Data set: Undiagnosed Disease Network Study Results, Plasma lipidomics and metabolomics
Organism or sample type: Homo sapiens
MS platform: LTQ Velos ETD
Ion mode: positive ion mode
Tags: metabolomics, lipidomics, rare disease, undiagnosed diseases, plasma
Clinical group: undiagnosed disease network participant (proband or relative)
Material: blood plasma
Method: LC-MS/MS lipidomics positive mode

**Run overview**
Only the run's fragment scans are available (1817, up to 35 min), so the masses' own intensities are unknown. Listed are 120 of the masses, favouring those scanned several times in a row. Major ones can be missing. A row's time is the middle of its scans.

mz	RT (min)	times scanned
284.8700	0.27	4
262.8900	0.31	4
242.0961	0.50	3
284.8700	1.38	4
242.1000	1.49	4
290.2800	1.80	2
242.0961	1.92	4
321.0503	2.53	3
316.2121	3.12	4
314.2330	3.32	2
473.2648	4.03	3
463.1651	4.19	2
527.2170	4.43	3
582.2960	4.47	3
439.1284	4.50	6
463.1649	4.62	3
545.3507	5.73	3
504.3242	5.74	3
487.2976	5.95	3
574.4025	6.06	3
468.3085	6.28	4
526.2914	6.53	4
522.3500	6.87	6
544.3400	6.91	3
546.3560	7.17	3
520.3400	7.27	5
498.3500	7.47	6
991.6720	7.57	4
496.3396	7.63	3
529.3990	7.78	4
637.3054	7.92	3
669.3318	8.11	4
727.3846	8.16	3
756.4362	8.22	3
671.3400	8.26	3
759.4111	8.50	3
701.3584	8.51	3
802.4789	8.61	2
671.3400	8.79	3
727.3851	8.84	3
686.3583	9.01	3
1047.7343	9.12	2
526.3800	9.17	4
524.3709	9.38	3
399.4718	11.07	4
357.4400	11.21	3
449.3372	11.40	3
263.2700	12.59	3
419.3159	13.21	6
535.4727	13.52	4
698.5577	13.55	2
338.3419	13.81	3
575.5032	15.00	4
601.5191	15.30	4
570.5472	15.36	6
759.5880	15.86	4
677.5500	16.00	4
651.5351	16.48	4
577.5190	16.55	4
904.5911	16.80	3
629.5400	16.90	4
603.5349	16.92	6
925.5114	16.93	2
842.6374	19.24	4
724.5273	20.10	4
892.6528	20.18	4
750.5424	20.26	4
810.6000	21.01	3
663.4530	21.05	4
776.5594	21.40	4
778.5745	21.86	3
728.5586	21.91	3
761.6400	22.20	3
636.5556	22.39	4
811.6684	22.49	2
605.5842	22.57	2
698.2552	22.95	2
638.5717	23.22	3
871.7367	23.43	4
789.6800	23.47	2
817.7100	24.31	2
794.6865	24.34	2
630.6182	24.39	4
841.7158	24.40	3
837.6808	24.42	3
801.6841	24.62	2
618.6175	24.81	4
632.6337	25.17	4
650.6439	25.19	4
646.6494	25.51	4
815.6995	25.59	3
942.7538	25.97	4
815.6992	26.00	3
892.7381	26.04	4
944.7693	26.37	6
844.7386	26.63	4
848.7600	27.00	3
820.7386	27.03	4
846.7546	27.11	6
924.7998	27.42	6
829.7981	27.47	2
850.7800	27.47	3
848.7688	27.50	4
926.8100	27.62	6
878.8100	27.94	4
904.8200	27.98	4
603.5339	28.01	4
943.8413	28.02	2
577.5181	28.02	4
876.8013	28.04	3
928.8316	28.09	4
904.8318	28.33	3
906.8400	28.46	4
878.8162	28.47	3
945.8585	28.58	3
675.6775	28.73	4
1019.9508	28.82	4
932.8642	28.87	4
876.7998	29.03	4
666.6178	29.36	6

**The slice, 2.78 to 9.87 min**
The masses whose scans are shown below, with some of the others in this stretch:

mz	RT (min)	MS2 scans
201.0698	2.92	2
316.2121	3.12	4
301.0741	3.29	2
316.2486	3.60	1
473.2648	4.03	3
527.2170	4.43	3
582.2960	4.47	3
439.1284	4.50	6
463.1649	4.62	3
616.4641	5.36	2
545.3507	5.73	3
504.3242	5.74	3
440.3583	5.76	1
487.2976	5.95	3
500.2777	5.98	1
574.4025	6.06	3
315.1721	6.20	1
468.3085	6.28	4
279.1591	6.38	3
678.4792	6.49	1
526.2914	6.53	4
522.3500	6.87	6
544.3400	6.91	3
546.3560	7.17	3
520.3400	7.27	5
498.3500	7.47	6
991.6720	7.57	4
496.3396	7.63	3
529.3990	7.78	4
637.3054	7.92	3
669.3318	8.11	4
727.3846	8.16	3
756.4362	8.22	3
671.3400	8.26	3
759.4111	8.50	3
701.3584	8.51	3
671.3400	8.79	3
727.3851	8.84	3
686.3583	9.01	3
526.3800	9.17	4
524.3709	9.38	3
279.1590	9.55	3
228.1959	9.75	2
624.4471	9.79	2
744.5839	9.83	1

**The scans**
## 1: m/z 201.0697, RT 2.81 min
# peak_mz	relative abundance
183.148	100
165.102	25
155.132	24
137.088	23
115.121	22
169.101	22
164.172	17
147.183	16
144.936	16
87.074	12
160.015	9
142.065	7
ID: No formula scored well. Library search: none.

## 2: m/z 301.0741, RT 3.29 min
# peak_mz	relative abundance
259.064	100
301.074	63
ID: [M+H]+ of C16H13ClN2O2, probably Clobazam, CN1C(=O)CC(=O)N(c2ccccc2)c2cc(Cl)ccc21. A better scan would help confirm this. (p = 0.77).
Annotated peaks: 259.064 = C14H12ClN2O+ (loss of C2H2O); 301.074 = C16H14ClN2O2+ (precursor)
Structure candidates for C16H13ClN2O2 [M+H]+, most likely first: 0.77 Clobazam, CN1C(=O)CC(=O)N(c2ccccc2)c2cc(Cl)ccc21; 0.23 none of these

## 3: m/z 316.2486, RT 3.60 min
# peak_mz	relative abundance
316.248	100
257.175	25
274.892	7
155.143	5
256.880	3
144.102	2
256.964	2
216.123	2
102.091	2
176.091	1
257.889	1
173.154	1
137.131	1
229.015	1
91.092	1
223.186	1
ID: Ion formula C17H34NO4+; adduct and structure open. (p = 0.99). Likely class: Fatty Acyls.
Annotated peaks: 102.091 = C5H12NO+; 144.102 = C7H14NO2+; 155.143 = C10H19O+; 176.091 = C7H14NO4+; 216.123 = C10H18NO4+; 257.175 = C14H25O4+ (loss of C3H9N); 316.248 = C17H34NO4+ (precursor)

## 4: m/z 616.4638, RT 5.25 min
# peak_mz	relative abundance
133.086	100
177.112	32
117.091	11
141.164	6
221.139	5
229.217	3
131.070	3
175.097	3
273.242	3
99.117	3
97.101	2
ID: Tentatively CCCCCCCCCCOCCOCCOCCOCCOCCOCCOCCOCCOCCOCCO or a related isomer (C30H62O11, [M+NH4]+). (p = 0.59). Likely class: Organooxygen compounds.
Annotated peaks: 117.091 = C6H13O2+; 133.086 = C6H13O3+; 141.164 = C10H21+; 177.112 = C8H17O4+; 221.139 = C10H21O5+

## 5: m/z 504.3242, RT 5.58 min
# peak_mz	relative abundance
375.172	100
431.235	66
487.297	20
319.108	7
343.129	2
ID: Tentative composition C29H47NO4P+. (p = 0.59).
Annotated peaks: 319.108 = C17H20O4P+; 375.172 = C21H28O4P+; 431.235 = C25H36O4P+ (loss of C4H11N); 487.297 = C29H44O4P+ (loss of NH3)

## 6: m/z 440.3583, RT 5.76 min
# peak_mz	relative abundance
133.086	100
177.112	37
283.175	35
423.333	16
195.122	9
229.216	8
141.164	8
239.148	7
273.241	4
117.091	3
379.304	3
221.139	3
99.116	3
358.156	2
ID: C22H50NO7+; most likely C22H46O7 as [M+NH4]+. No structure assigned. (p = 1.00). Likely class: Organooxygen compounds.
Annotated peaks: 133.086 = C6H13O3+; 141.164 = C10H21+; 177.112 = C8H17O4+; 195.122 = C8H19O5+; 229.216 = C14H29O2+; 239.148 = C10H23O6+; 283.175 = C12H27O7+; 423.333 = C22H47O7+ (loss of NH3)
Structure candidates for C22H46O7 [M+NH4]+, most likely first: 0.48 CCCCCCCCCCOCCOCCOCCOCCOCCOCCO; 0.05 CC(C)CCCCCCCOCCOCCOCCOCCOCCOCCO; 0.47 none of these

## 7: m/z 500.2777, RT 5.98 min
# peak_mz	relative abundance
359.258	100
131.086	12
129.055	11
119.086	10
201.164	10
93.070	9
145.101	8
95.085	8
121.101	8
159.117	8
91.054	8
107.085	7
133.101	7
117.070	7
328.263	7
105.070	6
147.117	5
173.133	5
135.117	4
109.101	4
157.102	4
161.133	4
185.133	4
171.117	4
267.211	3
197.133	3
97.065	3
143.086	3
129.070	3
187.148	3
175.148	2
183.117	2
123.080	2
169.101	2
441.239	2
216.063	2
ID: Fragments are those of a lysophosphatidylethanolamine. Mass fits LPE 20:5, C25H42NO7P, as [M+H]+.
Annotated peaks: 91.054 = C7H7+; 93.070 = C7H9+; 95.085 = C7H11+; 105.070 = C8H9+; 107.085 = C8H11+; 109.101 = C8H13+; 117.070 = C9H9+; 119.086 = C9H11+; 121.101 = C9H13+; 129.055 = C6H9O3+; 131.086 = C10H11+; 133.101 = C10H13+; 135.117 = C10H15+; 145.101 = C11H13+; 147.117 = C11H15+; 159.117 = C12H15+; 173.133 = C13H17+; 201.164 = C15H21+; 328.263 = C22H34NO+; 359.258 = C23H35O3+

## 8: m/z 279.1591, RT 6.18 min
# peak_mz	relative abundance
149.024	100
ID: Tentatively Dibutyl phthalate, CCCCOC(=O)c1ccccc1C(=O)OCCCC or a related isomer (C16H22O4, [M+H]+). (p = 0.52). Likely class: Benzene and substituted derivatives.
Annotated peaks: 149.024 = C8H5O3+

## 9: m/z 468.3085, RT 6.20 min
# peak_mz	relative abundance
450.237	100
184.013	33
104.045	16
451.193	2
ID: Ion formula C22H47NO7P+; adduct and structure open. A better scan would help confirm this. Some main peaks are unassigned, so the spectrum may be mixed.

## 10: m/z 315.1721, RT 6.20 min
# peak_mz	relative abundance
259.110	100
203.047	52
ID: C16H28O4P+; most likely C16H27O4P as [M+H]+. No structure assigned. (p = 0.83).
Annotated peaks: 203.047 = C8H12O4P+; 259.110 = C12H20O4P+ (loss of C4H8)

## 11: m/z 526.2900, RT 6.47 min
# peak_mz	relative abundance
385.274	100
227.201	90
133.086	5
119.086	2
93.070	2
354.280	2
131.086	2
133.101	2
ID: [M+H]+ of LPE 22:6, C27H44NO7P (rule-based lipid annotation). The chain is known only by its carbons and double bonds.
Annotated peaks: 227.201 = C14H27O2+; 385.274 = C25H37O3+

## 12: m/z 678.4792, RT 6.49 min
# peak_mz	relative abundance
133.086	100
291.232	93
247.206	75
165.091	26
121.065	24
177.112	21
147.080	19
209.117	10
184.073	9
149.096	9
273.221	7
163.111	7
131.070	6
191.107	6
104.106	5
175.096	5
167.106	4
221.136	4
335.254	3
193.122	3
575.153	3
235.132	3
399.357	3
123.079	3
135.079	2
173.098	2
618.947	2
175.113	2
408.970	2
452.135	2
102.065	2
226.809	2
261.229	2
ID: Ion formula C35H68NO11+; adduct and structure open. (p = 0.99). Likely class: Phenol ethers.
Annotated peaks: 121.065 = C8H9O+; 131.070 = C6H11O3+; 133.086 = C6H13O3+; 147.080 = C10H11O+; 149.096 = C10H13O+; 163.111 = C11H15O+; 165.091 = C10H13O2+; 167.106 = C10H15O2+; 175.096 = C8H15O4+; 177.112 = C8H17O4+; 191.107 = C12H15O2+; 209.117 = C12H17O3+; 247.206 = C17H27O+; 273.221 = C19H29O+; 291.232 = C19H31O2+

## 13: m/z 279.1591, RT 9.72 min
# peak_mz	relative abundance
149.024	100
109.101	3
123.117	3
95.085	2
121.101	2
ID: Tentatively Dibutyl phthalate, CCCCOC(=O)c1ccccc1C(=O)OCCCC or a related isomer (C16H22O4, [M+H]+). (p = 0.51). Likely class: Benzene and substituted derivatives.
Annotated peaks: 149.024 = C8H5O3+

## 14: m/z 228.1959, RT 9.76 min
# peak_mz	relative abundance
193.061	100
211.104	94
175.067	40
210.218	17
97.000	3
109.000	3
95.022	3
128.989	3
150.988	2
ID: Tentative composition C13H26NO2+. A better scan would help confirm this. Some main peaks are unassigned, so the spectrum may be mixed.

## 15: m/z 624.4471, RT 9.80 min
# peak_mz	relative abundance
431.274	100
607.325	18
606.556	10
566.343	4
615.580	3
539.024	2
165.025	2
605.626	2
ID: Ion formula C35H62NO8+; adduct and structure open. A better scan would help confirm this. Some main peaks are unassigned, so the spectrum may be mixed.

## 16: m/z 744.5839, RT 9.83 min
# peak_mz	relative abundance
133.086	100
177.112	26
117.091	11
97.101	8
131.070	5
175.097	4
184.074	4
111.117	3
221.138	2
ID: Tentatively CCCCCCCCCCCCCCCCOCCOCCOCCOCCOCCOCCOCCOCCOCCOCCOCCO or a related isomer (C38H78O12, [M+NH4]+). (p = 0.62). Likely class: Organooxygen compounds.
Annotated peaks: 97.101 = C7H13+; 117.091 = C6H13O2+; 131.070 = C6H11O3+; 133.086 = C6H13O3+; 177.112 = C8H17O4+

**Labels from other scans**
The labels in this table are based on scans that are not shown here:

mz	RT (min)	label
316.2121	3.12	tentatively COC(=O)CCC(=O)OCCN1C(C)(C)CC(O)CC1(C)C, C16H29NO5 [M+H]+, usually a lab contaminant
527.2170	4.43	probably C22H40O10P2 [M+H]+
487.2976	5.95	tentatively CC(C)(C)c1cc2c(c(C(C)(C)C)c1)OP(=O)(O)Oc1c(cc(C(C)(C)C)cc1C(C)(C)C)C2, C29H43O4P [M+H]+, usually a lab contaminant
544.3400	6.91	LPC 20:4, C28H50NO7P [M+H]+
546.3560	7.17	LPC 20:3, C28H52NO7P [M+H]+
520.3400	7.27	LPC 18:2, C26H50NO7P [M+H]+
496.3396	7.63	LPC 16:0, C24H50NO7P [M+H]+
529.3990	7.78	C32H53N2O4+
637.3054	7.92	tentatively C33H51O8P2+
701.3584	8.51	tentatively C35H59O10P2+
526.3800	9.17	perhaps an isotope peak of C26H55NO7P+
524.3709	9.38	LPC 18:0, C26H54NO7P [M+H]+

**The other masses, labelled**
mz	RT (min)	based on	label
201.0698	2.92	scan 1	unassigned
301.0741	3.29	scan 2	likely Clobazam, C16H13ClN2O2 [M+H]+
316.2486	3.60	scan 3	C17H34NO4+
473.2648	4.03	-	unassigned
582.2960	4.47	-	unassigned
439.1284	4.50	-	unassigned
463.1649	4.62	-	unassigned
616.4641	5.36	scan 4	tentatively CCCCCCCCCCOCCOCCOCCOCCOCCOCCOCCOCCOCCOCCO or an isomer, C30H62O11 [M+NH4]+, usually a lab contaminant
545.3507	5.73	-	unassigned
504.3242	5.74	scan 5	tentatively C29H47NO4P+
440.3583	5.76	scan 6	probably C22H46O7 [M+NH4]+
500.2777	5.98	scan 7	LPE 20:5, C25H42NO7P [M+H]+
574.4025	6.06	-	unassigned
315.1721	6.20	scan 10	probably C16H27O4P [M+H]+
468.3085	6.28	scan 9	probably C22H47NO7P+ (the spectrum may be mixed)
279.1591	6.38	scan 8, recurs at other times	tentatively Dibutyl phthalate or an isomer, C16H22O4 [M+H]+, usually a lab contaminant (perhaps background, or a peak's tail)
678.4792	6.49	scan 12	C35H68NO11+
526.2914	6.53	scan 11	LPE 22:6, C27H44NO7P [M+H]+
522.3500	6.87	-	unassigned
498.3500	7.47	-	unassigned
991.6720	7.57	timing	probably [2M+H]+ of the molecule that gives 496.3396 (LPC 16:0)
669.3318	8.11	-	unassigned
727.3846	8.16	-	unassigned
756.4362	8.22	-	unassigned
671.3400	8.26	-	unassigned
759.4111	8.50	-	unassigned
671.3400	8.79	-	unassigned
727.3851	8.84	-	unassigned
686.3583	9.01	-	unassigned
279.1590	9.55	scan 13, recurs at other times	tentatively Dibutyl phthalate or an isomer, C16H22O4 [M+H]+, usually a lab contaminant (perhaps background, or a peak's tail)
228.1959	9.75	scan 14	tentatively C13H26NO2+ (the spectrum may be mixed)
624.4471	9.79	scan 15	probably C35H62NO8+ (the spectrum may be mixed)
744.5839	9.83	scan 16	tentatively CCCCCCCCCCCCCCCCOCCOCCOCCOCCOCCOCCOCCOCCOCCOCCOCCO or an isomer, C38H78O12 [M+NH4]+, usually a lab contaminant

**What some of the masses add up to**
- At 7.63 min, 2 masses probably come from one molecule, LPC 16:0 (C24H50NO7P): 496.3396 [M+H]+ and 991.6720 [2M+H]+.